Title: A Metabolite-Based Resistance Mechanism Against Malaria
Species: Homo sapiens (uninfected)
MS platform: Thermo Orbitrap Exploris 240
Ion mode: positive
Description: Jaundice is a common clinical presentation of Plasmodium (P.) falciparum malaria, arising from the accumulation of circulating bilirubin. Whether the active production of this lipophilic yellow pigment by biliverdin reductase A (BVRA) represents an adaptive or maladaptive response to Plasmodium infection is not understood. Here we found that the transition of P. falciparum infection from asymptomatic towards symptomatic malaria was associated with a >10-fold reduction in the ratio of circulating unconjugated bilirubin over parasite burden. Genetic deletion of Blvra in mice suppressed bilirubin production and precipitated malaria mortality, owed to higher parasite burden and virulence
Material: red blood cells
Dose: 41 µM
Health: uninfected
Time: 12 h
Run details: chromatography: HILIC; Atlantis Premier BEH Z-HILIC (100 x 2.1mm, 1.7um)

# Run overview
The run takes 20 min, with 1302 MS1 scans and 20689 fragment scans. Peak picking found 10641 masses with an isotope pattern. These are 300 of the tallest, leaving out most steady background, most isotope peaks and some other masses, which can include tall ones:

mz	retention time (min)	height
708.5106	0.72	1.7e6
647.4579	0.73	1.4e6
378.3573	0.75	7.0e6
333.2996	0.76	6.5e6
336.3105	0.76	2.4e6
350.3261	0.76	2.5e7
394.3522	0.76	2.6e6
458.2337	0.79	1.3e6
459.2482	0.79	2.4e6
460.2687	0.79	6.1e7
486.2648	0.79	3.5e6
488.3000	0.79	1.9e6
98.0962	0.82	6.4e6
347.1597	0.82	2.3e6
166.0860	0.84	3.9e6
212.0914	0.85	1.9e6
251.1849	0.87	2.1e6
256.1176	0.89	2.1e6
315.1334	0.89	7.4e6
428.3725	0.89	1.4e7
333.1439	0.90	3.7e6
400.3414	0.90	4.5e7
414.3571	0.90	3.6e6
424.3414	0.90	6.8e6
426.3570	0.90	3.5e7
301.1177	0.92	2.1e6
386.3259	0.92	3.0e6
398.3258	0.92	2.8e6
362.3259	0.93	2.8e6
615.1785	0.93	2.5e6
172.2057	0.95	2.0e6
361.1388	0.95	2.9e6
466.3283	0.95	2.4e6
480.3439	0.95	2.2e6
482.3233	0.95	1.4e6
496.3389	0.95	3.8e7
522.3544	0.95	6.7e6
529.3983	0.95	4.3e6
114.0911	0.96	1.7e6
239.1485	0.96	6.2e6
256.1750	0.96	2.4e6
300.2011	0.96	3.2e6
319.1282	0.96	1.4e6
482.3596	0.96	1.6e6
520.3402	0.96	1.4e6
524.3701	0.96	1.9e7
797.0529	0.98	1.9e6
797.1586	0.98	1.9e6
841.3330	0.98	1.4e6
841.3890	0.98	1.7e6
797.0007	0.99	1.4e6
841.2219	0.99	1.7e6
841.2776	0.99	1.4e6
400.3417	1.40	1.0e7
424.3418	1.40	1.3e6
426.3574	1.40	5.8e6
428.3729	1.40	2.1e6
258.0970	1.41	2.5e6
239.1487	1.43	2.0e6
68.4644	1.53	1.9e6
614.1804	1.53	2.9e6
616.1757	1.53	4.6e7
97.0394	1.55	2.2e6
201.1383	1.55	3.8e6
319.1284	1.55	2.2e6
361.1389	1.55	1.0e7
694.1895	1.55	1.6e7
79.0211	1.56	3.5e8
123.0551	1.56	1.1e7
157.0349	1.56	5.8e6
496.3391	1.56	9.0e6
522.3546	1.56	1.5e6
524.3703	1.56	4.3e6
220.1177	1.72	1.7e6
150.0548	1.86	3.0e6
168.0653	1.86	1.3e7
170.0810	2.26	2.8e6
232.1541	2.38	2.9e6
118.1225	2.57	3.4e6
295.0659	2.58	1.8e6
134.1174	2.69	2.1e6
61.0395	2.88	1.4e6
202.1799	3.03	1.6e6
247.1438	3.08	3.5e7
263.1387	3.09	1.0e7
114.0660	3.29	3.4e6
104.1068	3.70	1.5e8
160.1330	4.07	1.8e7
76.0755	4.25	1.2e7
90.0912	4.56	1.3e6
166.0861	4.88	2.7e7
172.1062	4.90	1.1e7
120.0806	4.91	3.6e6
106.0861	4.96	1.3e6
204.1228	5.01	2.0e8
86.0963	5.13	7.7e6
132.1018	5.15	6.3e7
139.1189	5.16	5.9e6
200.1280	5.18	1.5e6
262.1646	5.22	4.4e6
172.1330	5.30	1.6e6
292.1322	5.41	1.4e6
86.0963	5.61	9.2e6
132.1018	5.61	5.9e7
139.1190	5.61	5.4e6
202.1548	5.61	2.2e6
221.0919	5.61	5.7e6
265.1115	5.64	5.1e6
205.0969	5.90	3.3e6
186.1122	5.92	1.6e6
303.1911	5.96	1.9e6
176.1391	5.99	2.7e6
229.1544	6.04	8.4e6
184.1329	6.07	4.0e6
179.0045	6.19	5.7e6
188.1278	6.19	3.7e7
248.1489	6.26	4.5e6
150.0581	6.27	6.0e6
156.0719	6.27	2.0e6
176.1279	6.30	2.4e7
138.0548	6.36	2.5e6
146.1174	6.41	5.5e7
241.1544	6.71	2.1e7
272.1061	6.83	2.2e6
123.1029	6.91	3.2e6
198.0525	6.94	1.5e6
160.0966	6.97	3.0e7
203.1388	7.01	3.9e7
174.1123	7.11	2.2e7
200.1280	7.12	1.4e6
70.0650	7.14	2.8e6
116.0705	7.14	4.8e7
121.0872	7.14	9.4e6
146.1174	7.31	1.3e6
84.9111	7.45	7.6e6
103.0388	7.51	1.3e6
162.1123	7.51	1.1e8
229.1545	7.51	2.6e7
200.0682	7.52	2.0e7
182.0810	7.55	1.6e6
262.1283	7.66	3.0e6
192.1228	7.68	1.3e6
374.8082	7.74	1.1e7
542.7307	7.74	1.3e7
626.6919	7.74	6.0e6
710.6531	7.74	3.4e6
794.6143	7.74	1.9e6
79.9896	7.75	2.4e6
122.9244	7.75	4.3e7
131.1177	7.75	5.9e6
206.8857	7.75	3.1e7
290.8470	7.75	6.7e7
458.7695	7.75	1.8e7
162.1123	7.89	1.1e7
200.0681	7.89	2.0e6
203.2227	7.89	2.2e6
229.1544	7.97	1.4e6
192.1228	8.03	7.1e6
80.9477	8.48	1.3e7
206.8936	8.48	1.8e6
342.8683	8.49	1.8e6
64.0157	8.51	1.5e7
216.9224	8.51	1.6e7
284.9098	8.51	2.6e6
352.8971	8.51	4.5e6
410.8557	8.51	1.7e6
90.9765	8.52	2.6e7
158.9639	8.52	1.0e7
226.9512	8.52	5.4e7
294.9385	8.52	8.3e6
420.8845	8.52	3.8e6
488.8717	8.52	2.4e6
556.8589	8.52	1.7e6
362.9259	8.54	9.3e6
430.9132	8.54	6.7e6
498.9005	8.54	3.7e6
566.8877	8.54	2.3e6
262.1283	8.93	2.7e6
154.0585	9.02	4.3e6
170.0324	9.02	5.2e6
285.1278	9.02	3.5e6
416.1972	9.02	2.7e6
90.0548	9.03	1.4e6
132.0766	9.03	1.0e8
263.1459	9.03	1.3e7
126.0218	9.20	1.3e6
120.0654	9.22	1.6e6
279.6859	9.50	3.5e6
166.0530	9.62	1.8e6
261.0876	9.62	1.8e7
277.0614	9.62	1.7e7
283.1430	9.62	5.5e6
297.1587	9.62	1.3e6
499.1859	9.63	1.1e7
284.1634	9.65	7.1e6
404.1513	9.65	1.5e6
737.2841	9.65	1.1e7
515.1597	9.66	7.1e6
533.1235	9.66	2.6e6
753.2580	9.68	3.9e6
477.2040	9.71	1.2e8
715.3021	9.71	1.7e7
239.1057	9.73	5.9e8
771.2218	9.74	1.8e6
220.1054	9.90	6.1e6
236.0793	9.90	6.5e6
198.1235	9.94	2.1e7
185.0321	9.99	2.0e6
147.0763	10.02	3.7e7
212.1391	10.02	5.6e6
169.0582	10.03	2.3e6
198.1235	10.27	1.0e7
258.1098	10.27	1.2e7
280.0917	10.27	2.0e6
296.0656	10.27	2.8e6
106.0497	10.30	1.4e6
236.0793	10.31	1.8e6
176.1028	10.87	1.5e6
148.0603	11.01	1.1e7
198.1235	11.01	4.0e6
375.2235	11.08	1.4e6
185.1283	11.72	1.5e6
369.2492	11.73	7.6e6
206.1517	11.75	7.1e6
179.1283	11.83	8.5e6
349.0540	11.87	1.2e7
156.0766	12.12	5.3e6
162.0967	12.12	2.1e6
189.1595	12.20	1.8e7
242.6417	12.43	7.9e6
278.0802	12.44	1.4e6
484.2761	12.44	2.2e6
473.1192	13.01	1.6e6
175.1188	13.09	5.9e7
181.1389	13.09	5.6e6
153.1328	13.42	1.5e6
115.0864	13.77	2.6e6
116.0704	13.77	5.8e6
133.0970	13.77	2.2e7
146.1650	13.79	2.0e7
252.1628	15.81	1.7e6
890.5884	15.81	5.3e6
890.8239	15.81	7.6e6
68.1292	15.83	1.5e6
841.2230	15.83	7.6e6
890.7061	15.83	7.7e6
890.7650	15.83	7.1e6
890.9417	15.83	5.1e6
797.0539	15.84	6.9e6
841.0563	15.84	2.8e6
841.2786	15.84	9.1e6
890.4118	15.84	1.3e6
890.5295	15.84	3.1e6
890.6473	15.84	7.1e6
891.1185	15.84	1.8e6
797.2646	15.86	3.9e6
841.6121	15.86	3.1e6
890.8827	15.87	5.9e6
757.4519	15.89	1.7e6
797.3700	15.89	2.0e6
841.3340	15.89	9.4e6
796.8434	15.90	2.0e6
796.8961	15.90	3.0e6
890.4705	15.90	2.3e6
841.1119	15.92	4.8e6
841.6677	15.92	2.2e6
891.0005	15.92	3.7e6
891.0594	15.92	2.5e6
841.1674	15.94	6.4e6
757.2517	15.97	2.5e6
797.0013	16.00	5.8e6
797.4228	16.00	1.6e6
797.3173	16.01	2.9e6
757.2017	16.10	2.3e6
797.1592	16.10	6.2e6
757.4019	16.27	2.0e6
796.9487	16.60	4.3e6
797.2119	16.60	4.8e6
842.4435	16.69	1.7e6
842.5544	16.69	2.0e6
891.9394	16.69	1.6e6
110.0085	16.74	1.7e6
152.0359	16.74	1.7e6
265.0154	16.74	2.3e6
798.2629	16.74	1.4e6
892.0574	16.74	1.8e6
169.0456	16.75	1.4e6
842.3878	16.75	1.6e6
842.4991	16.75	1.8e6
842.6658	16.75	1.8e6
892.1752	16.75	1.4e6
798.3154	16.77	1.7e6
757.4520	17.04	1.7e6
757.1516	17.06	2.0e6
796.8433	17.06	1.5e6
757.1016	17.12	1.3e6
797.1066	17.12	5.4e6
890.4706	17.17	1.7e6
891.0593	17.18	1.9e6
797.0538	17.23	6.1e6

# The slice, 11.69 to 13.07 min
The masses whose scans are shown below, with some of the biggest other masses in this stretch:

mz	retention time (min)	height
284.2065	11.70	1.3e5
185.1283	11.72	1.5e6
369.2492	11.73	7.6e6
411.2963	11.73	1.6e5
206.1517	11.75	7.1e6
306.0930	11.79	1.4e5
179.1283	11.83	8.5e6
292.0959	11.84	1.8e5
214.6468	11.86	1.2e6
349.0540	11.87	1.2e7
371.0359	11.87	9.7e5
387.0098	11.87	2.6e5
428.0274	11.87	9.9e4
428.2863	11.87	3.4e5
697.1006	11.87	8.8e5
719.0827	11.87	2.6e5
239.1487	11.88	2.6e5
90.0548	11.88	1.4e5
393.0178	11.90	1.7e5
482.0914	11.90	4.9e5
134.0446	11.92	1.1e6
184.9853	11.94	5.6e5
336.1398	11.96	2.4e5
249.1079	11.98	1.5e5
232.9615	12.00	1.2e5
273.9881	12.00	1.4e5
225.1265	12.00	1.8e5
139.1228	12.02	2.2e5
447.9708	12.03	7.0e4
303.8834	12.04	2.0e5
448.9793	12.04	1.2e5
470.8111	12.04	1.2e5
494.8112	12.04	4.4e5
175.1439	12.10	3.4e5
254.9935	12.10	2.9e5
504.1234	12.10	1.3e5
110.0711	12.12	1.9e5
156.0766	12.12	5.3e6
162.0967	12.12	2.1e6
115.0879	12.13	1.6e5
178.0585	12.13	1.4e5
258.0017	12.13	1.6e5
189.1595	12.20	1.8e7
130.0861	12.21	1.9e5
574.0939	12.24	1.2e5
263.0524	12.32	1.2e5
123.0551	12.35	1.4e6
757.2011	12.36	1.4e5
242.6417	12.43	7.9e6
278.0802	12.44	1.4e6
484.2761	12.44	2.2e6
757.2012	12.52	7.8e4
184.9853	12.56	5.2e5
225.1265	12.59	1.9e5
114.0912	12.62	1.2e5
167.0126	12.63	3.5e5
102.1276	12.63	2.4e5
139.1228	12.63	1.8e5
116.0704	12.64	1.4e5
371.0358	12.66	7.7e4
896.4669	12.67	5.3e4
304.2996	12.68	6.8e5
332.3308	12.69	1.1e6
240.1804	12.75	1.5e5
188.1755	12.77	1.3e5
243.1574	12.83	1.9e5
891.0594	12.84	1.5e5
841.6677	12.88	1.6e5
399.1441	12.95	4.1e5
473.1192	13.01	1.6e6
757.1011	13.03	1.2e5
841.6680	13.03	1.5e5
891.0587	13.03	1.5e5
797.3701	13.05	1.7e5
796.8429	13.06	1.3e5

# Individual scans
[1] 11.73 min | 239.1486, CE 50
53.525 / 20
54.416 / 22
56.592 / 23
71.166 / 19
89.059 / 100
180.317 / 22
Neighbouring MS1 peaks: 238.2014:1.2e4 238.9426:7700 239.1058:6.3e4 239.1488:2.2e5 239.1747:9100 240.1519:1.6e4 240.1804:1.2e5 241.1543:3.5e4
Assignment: Ion formula C10H23O6+; adduct and structure open. This scan alone may not settle the call.

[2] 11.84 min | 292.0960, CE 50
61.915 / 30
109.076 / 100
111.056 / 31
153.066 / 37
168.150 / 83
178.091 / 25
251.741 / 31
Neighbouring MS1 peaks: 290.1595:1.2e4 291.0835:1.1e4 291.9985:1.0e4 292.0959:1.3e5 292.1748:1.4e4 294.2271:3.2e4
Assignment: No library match. Tentative formulas, best first: C10H18N3O5S+ 0.62. The first would be C10H17N3O5S as [M+H]+. If C10H18N3O5S+: fragment formulas: 168.150 C9H18N3+, 153.066 C7H9N2O2+, 111.056 C5H7N2O+, 109.076 C6H9N2+.

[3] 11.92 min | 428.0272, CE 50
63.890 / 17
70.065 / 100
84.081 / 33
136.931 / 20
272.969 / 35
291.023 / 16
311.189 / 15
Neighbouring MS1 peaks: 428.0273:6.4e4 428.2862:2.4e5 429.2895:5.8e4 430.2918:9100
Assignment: Reads as inorganic or metal-containing ion. This scan alone may not settle the call. Confidence 0.78. The spectrum may be mixed.

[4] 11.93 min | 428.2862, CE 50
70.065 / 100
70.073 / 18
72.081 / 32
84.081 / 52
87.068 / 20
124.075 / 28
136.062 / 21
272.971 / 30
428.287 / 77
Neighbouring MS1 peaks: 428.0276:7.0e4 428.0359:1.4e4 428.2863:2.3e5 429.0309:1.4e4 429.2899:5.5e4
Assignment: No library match. Formula: undetermined. By mass alone: 124.075 C7H10NO+, 84.081 C5H10N+, 72.081 C4H10N+, 70.065 C4H8N+. Commonly read as 84.081 (lysine or pipecolate immonium), 70.065 (proline immonium), though other structures fit.

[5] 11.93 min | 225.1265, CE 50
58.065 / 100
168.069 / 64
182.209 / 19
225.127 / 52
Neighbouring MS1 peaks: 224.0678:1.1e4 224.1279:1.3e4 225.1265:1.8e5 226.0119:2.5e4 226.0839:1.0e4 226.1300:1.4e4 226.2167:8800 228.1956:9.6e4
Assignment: Ion C8H21N2O3S+, likely [M+H]+ of C8H20N2O3S; structure open. Confidence 0.75.
Peak assignments: 225.127: precursor; 168.069: C5H14NO3S+ (C3H7N lost); 58.065: C3H8N+

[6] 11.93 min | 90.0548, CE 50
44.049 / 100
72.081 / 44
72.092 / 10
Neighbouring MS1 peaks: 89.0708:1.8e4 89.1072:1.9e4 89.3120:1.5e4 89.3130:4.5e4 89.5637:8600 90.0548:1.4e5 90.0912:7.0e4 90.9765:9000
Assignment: Ion C3H8NO2+, likely [M+H]+ of C3H7NO2; structure open. Confidence 0.83.
Peak assignments: 44.049: C2H6N+ (CH2O2 lost)
Candidates for C3H7NO2 [M+H]+, with the chance of each: Alanine, CC(N)C(=O)O: 14%; Sarcosine, CNCC(=O)O: 3%; something else: 83%

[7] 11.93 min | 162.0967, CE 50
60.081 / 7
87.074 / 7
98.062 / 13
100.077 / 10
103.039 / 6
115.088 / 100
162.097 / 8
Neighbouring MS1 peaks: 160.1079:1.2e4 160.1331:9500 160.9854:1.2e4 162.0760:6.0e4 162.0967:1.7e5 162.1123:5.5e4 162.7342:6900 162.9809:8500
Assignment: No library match. Formula: undetermined. By mass alone: 60.081 C3H10N+.

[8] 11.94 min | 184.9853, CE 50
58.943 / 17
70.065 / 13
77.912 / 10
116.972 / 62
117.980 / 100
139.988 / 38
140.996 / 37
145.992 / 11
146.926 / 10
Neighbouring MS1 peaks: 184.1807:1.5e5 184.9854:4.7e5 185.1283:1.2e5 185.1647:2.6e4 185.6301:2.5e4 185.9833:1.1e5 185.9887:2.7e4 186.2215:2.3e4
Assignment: Reads as inorganic or metal-containing ion. Confidence 0.80.

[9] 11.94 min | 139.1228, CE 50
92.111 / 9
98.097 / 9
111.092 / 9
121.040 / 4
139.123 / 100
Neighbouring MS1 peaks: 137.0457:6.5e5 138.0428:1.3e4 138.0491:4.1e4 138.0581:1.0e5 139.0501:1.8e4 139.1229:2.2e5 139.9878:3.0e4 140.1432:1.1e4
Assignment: Ion formula C8H15N2+; adduct and structure open. Confidence 0.99.
Peak assignments: 139.123: precursor; 111.092: C6H11N2+ (C2H4 lost); 98.097: C6H12N+ (C2H3N lost)

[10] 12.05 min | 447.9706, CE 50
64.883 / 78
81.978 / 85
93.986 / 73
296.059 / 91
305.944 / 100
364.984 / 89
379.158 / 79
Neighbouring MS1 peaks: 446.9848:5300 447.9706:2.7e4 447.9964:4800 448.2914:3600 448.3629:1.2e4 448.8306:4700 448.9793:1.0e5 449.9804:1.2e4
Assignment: Reads as inorganic or metal-containing ion. Confidence 0.65.

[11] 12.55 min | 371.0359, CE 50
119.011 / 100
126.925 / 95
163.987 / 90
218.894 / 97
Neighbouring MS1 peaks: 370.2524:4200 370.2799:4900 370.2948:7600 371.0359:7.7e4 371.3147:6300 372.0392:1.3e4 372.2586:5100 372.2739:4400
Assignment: Ion formula C10H13N4NaO8P+; adduct and structure open. This ion alone may not settle the call. Some main peaks are unassigned, so the spectrum may be mixed.

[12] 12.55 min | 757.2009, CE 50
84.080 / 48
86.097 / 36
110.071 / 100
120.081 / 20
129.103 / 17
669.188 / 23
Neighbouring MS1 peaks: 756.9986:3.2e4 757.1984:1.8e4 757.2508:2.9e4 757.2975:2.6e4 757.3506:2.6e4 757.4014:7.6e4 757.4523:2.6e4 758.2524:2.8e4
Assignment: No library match. Formula: undetermined. By mass alone: 129.103 C6H13N2O+, 120.081 C8H10N+, 110.071 C5H8N3+, 86.097 C5H12N+, 84.080 C5H10N+. Commonly read as 120.081 (phenylalanine immonium), 110.071 (histidine immonium), 86.097 (leucine or isoleucine immonium), though other structures fit. The spectrum may be mixed.

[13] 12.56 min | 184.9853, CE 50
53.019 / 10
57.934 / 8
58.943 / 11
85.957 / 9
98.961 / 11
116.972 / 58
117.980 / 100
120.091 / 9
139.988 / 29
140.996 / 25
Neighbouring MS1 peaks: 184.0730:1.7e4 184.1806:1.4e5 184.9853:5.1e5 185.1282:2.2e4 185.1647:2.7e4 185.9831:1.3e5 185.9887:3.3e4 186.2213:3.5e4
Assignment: Reads as inorganic or metal-containing ion. Confidence 0.80.

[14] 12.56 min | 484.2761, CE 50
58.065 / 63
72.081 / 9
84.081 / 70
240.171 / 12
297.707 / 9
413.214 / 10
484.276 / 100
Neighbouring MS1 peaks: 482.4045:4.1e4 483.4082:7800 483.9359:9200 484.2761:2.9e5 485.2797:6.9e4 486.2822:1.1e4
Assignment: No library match. Formula: undetermined. By mass alone: 84.081 C5H10N+, 72.081 C4H10N+, 58.065 C3H8N+. Commonly read as 84.081 (lysine or pipecolate immonium), though other structures fit.

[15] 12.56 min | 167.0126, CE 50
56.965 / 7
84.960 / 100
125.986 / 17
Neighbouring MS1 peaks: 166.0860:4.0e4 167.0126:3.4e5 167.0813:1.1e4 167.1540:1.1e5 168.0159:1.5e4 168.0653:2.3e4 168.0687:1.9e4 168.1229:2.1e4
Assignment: Reads as inorganic or metal-containing ion. This scan alone may not settle the call. Confidence 0.78.

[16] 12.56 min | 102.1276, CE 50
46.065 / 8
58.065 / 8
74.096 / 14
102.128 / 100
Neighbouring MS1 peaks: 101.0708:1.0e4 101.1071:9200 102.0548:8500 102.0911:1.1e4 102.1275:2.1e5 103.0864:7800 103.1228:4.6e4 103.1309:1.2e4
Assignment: Likely Triethylamine, CCN(CC)CC (C6H15N, [M+H]+). Confidence 0.71.
Peak assignments: 102.128: precursor; 74.096: C4H12N+ (C2H4 lost); 58.065: C3H8N+ (C3H8 lost); 46.065: C2H8N+ (C4H8 lost)
Candidates for C6H15N [M+H]+, with the chance of each: Triethylamine, CCN(CC)CC: 71%; something else: 29%

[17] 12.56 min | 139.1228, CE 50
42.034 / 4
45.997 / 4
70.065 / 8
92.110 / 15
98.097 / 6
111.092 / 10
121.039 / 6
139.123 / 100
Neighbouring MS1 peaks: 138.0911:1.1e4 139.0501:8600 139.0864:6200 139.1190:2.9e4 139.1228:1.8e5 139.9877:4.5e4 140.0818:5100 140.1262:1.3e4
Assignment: Ion formula C8H15N2+; adduct and structure open. Confidence 0.99.
Peak assignments: 139.123: precursor; 111.092: C6H11N2+ (C2H4 lost); 98.097: C6H12N+ (C2H3N lost); 70.065: C4H8N+ (C4H7N lost); 42.034: C2H4N+ (C6H11N lost)

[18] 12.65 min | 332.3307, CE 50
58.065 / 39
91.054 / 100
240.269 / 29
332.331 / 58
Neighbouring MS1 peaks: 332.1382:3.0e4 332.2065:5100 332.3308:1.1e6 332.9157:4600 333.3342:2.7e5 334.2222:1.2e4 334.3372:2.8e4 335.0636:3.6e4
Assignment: [M]+ of C23H42N: Benzyl-dimethyl-tetradecylammonium, CCCCCCCCCCCCCC[N+](C)(C)Cc1ccccc1, or an isomer much like it. Confidence 0.97. Class: Benzene and substituted derivatives.
Peak assignments: 332.331: precursor; 240.269: C16H34N+ (C7H8 lost); 91.054: C7H7+; 58.065: C3H8N+

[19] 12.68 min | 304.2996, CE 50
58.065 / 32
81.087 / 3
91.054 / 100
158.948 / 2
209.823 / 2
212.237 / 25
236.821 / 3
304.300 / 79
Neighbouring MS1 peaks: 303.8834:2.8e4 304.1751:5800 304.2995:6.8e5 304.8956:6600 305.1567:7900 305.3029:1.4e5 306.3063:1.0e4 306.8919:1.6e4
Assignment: Ion formula C21H38N+; adduct and structure open. Confidence 1.00. Class: Benzene and substituted derivatives.
Peak assignments: 304.300: precursor; 212.237: C14H30N+ (C7H8 lost); 91.054: C7H7+; 58.065: C3H8N+

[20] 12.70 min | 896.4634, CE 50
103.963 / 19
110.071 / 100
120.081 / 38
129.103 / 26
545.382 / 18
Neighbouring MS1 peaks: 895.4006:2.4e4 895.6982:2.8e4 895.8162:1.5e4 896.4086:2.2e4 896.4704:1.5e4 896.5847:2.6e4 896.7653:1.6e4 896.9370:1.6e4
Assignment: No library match. Formula: undetermined. By mass alone: 129.103 C6H13N2O+, 120.081 C8H10N+, 110.071 C5H8N3+. Commonly read as 120.081 (phenylalanine immonium), 110.071 (histidine immonium), though other structures fit. The spectrum may be mixed.

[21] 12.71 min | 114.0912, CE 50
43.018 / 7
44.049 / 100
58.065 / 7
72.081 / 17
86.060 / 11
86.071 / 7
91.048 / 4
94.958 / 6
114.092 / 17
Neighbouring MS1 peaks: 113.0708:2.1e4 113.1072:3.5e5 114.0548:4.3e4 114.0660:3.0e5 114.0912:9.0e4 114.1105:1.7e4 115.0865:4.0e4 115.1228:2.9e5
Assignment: Ion formula C6H12NO+; adduct and structure open. Confidence 0.97.
Peak assignments: 114.092: precursor; 86.060: C4H8NO+ (C2H4 lost); 72.081: C4H10N+ (C2H2O lost); 58.065: C3H8N+ (C3H4O lost); 44.049: C2H6N+ (C4H6O lost); 43.018: C2H3O+ (C4H9N lost)

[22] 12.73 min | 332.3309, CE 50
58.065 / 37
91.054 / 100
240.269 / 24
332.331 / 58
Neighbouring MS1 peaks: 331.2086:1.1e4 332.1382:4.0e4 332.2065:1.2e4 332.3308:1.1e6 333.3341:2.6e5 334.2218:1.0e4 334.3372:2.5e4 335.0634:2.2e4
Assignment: Ion formula C23H42N+; adduct and structure open. Confidence 1.00.
Peak assignments: 332.331: precursor; 240.269: C16H34N+ (C7H8 lost); 91.054: C7H7+; 58.065: C3H8N+

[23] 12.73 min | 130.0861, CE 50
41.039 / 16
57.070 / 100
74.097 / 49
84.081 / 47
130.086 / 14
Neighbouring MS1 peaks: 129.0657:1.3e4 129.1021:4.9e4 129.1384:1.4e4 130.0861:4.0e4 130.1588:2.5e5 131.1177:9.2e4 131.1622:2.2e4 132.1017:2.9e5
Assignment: Ion C6H12NO2+, likely [M+H]+ of C6H11NO2; structure open. Confidence 0.96.
Peak assignments: 130.086: precursor; 84.081: C5H10N+ (CH2O2 lost); 74.097: C4H12N+ (C2O2 lost); 57.070: C4H9+ (C2H3NO2 lost); 41.039: C3H5+ (C3H7NO2 lost)
Candidates for C6H11NO2 [M+H]+, with the chance of each: Pipecolic acid, O=C(O)C1CCCCN1: 21%; 2-imino-4-methylpentanoic acid, CC(C)CC(=N)C(=O)O: 3%; something else: 76%

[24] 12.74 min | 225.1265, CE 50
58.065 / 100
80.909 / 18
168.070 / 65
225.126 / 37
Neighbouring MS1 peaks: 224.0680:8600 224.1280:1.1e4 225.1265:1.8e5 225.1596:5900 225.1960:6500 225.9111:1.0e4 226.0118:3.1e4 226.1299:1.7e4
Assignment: Ion formula C8H21N2O3S+; adduct and structure open. Confidence 0.98.
Peak assignments: 225.126: precursor; 168.070: C5H14NO3S+ (C3H7N lost); 58.065: C3H8N+

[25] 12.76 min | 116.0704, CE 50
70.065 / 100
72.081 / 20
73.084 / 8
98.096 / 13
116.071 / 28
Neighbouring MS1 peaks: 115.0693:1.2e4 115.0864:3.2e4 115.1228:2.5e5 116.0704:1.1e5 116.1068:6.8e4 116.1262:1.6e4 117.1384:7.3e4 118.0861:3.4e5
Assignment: Proline, O=C(O)C1CCCN1; C5H9NO2, [M+H]+. No standard was run. Confidence 0.95. Class: Carboxylic acids and derivatives.
Peak assignments: 116.071: precursor; 72.081: C4H10N+ (CO2 lost); 70.065: C4H8N+ pyrrolinium (proline/pyrrolidine immonium)
Candidates for C5H9NO2 [M+H]+, with the chance of each: Proline, O=C(O)C1CCCN1: 95%; something else: 5%

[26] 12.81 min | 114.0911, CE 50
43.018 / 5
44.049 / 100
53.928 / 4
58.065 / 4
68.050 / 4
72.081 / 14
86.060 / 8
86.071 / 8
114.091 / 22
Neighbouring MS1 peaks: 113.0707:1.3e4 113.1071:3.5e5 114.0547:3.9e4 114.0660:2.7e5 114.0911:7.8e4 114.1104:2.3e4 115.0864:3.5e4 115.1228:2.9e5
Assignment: Ion formula C6H12NO+; adduct and structure open. Confidence 0.97.
Peak assignments: 114.091: precursor; 86.060: C4H8NO+ (C2H4 lost); 72.081: C4H10N+ (C2H2O lost); 68.050: C4H6N+ (C2H6O lost); 44.049: C2H6N+ (C4H6O lost); 43.018: C2H3O+ (C4H9N lost)

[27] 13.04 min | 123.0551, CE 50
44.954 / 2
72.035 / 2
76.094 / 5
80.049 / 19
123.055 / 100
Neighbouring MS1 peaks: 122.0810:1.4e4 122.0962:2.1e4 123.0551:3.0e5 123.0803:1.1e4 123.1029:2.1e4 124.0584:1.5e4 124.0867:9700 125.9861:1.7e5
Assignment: Ion C6H7N2O+, likely [M+H]+ of C6H6N2O; structure open. Confidence 0.86.
Peak assignments: 123.055: precursor; 80.049: C5H6N+ (HNCO lost)
Candidates for C6H6N2O [M+H]+, with the chance of each: Nicotinamide, NC(=O)c1cccnc1: 43%; Isonicotinamide, NC(=O)c1ccncc1: 10%; 4H-pyrrolo[1,2-e][1,2,5]oxadiazine, C1=NOc2cccn2C1: 5%; something else: 42%

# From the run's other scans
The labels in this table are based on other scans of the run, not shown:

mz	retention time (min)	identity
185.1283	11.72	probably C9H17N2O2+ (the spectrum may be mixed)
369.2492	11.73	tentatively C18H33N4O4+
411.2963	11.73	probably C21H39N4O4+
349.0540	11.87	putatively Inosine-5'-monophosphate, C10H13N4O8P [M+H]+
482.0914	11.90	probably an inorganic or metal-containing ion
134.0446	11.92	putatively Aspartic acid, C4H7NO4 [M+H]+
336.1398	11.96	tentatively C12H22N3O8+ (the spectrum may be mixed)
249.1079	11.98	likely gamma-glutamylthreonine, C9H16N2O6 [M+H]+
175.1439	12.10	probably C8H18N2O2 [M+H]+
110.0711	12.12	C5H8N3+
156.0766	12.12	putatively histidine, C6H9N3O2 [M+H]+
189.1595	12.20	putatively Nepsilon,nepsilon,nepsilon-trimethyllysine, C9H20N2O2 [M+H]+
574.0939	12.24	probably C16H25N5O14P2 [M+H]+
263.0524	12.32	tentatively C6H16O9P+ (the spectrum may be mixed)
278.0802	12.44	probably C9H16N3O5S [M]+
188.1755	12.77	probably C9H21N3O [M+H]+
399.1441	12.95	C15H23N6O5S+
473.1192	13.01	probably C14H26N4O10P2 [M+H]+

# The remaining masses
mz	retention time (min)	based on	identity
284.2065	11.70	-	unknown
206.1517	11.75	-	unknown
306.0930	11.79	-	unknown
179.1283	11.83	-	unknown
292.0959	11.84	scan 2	unknown
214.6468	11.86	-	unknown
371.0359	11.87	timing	probably [M+Na]+ of the molecule that gives 349.0540 (putatively Inosine-5'-monophosphate)
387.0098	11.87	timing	probably [M+K]+ of the molecule that gives 349.0540 (putatively Inosine-5'-monophosphate)
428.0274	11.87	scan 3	probably an inorganic or metal-containing ion
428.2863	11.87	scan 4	unknown
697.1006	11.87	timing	probably [2M+H]+ of the molecule that gives 349.0540 (putatively Inosine-5'-monophosphate)
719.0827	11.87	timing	probably [2M+Na]+ of the molecule that gives 349.0540 (putatively Inosine-5'-monophosphate)
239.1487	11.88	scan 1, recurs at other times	probably C10H23O6+ (perhaps background, or a peak's tail)
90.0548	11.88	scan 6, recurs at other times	probably C3H7NO2 [M+H]+ (perhaps background, or a peak's tail)
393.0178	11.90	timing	probably [M+2Na-H]+ of the molecule that gives 349.0540 (putatively Inosine-5'-monophosphate)
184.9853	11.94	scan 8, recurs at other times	probably an inorganic or metal-containing ion (perhaps background, or a peak's tail)
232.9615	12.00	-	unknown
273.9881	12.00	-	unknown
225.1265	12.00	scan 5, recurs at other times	probably C8H20N2O3S [M+H]+ (perhaps background, or a peak's tail)
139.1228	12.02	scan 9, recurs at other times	C8H15N2+ (perhaps background, or a peak's tail)
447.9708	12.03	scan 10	probably an inorganic or metal-containing ion
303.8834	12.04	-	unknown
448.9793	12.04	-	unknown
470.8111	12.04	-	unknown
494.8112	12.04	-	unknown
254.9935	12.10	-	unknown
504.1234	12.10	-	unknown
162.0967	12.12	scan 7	unknown
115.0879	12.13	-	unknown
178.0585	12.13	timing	probably [M+Na]+ of the molecule that gives 156.0766 (putatively histidine)
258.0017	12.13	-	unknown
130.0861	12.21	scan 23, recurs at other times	probably C6H11NO2 [M+H]+ (perhaps background, or a peak's tail)
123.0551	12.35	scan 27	probably C6H6N2O [M+H]+
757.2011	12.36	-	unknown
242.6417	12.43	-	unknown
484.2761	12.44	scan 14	unknown
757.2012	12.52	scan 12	unknown
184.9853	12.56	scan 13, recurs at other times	probably an inorganic or metal-containing ion (perhaps background, or a peak's tail)
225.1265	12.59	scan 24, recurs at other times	C8H21N2O3S+ (perhaps background, or a peak's tail)
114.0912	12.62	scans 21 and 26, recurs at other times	C6H12NO+ (perhaps background, or a peak's tail)
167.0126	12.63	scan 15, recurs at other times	probably an inorganic or metal-containing ion (perhaps background, or a peak's tail)
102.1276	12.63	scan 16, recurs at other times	likely Triethylamine, C6H15N [M+H]+, usually a lab contaminant (perhaps background, or a peak's tail)
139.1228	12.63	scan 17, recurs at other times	C8H15N2+ (perhaps background, or a peak's tail)
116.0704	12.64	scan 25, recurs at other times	Proline, C5H9NO2 [M+H]+ (perhaps background, or a peak's tail)
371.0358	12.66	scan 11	probably C10H13N4NaO8P+ (the spectrum may be mixed)
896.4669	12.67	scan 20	unknown
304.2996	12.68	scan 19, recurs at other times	C21H38N+ (perhaps background, or a peak's tail)
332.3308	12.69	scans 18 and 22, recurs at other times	Benzyl-dimethyl-tetradecylammonium or an isomer, C23H42N [M]+, usually a lab contaminant (perhaps background, or a peak's tail)
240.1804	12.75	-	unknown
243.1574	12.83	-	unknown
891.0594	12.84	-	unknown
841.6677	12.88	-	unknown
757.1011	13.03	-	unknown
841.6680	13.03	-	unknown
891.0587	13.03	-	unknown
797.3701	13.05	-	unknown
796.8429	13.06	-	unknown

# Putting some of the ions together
- At 11.87 min, 6 masses probably come from one molecule, putatively Inosine-5'-monophosphate (C10H13N4O8P): 349.0540 [M+H]+, 371.0359 [M+Na]+, 387.0098 [M+K]+, 393.0178 [M+2Na-H]+, 697.1006 [2M+H]+ and 719.0827 [2M+Na]+.
- At 12.12 min, 2 masses probably come from one molecule, putatively histidine (C6H9N3O2): 156.0766 [M+H]+ and 178.0585 [M+Na]+.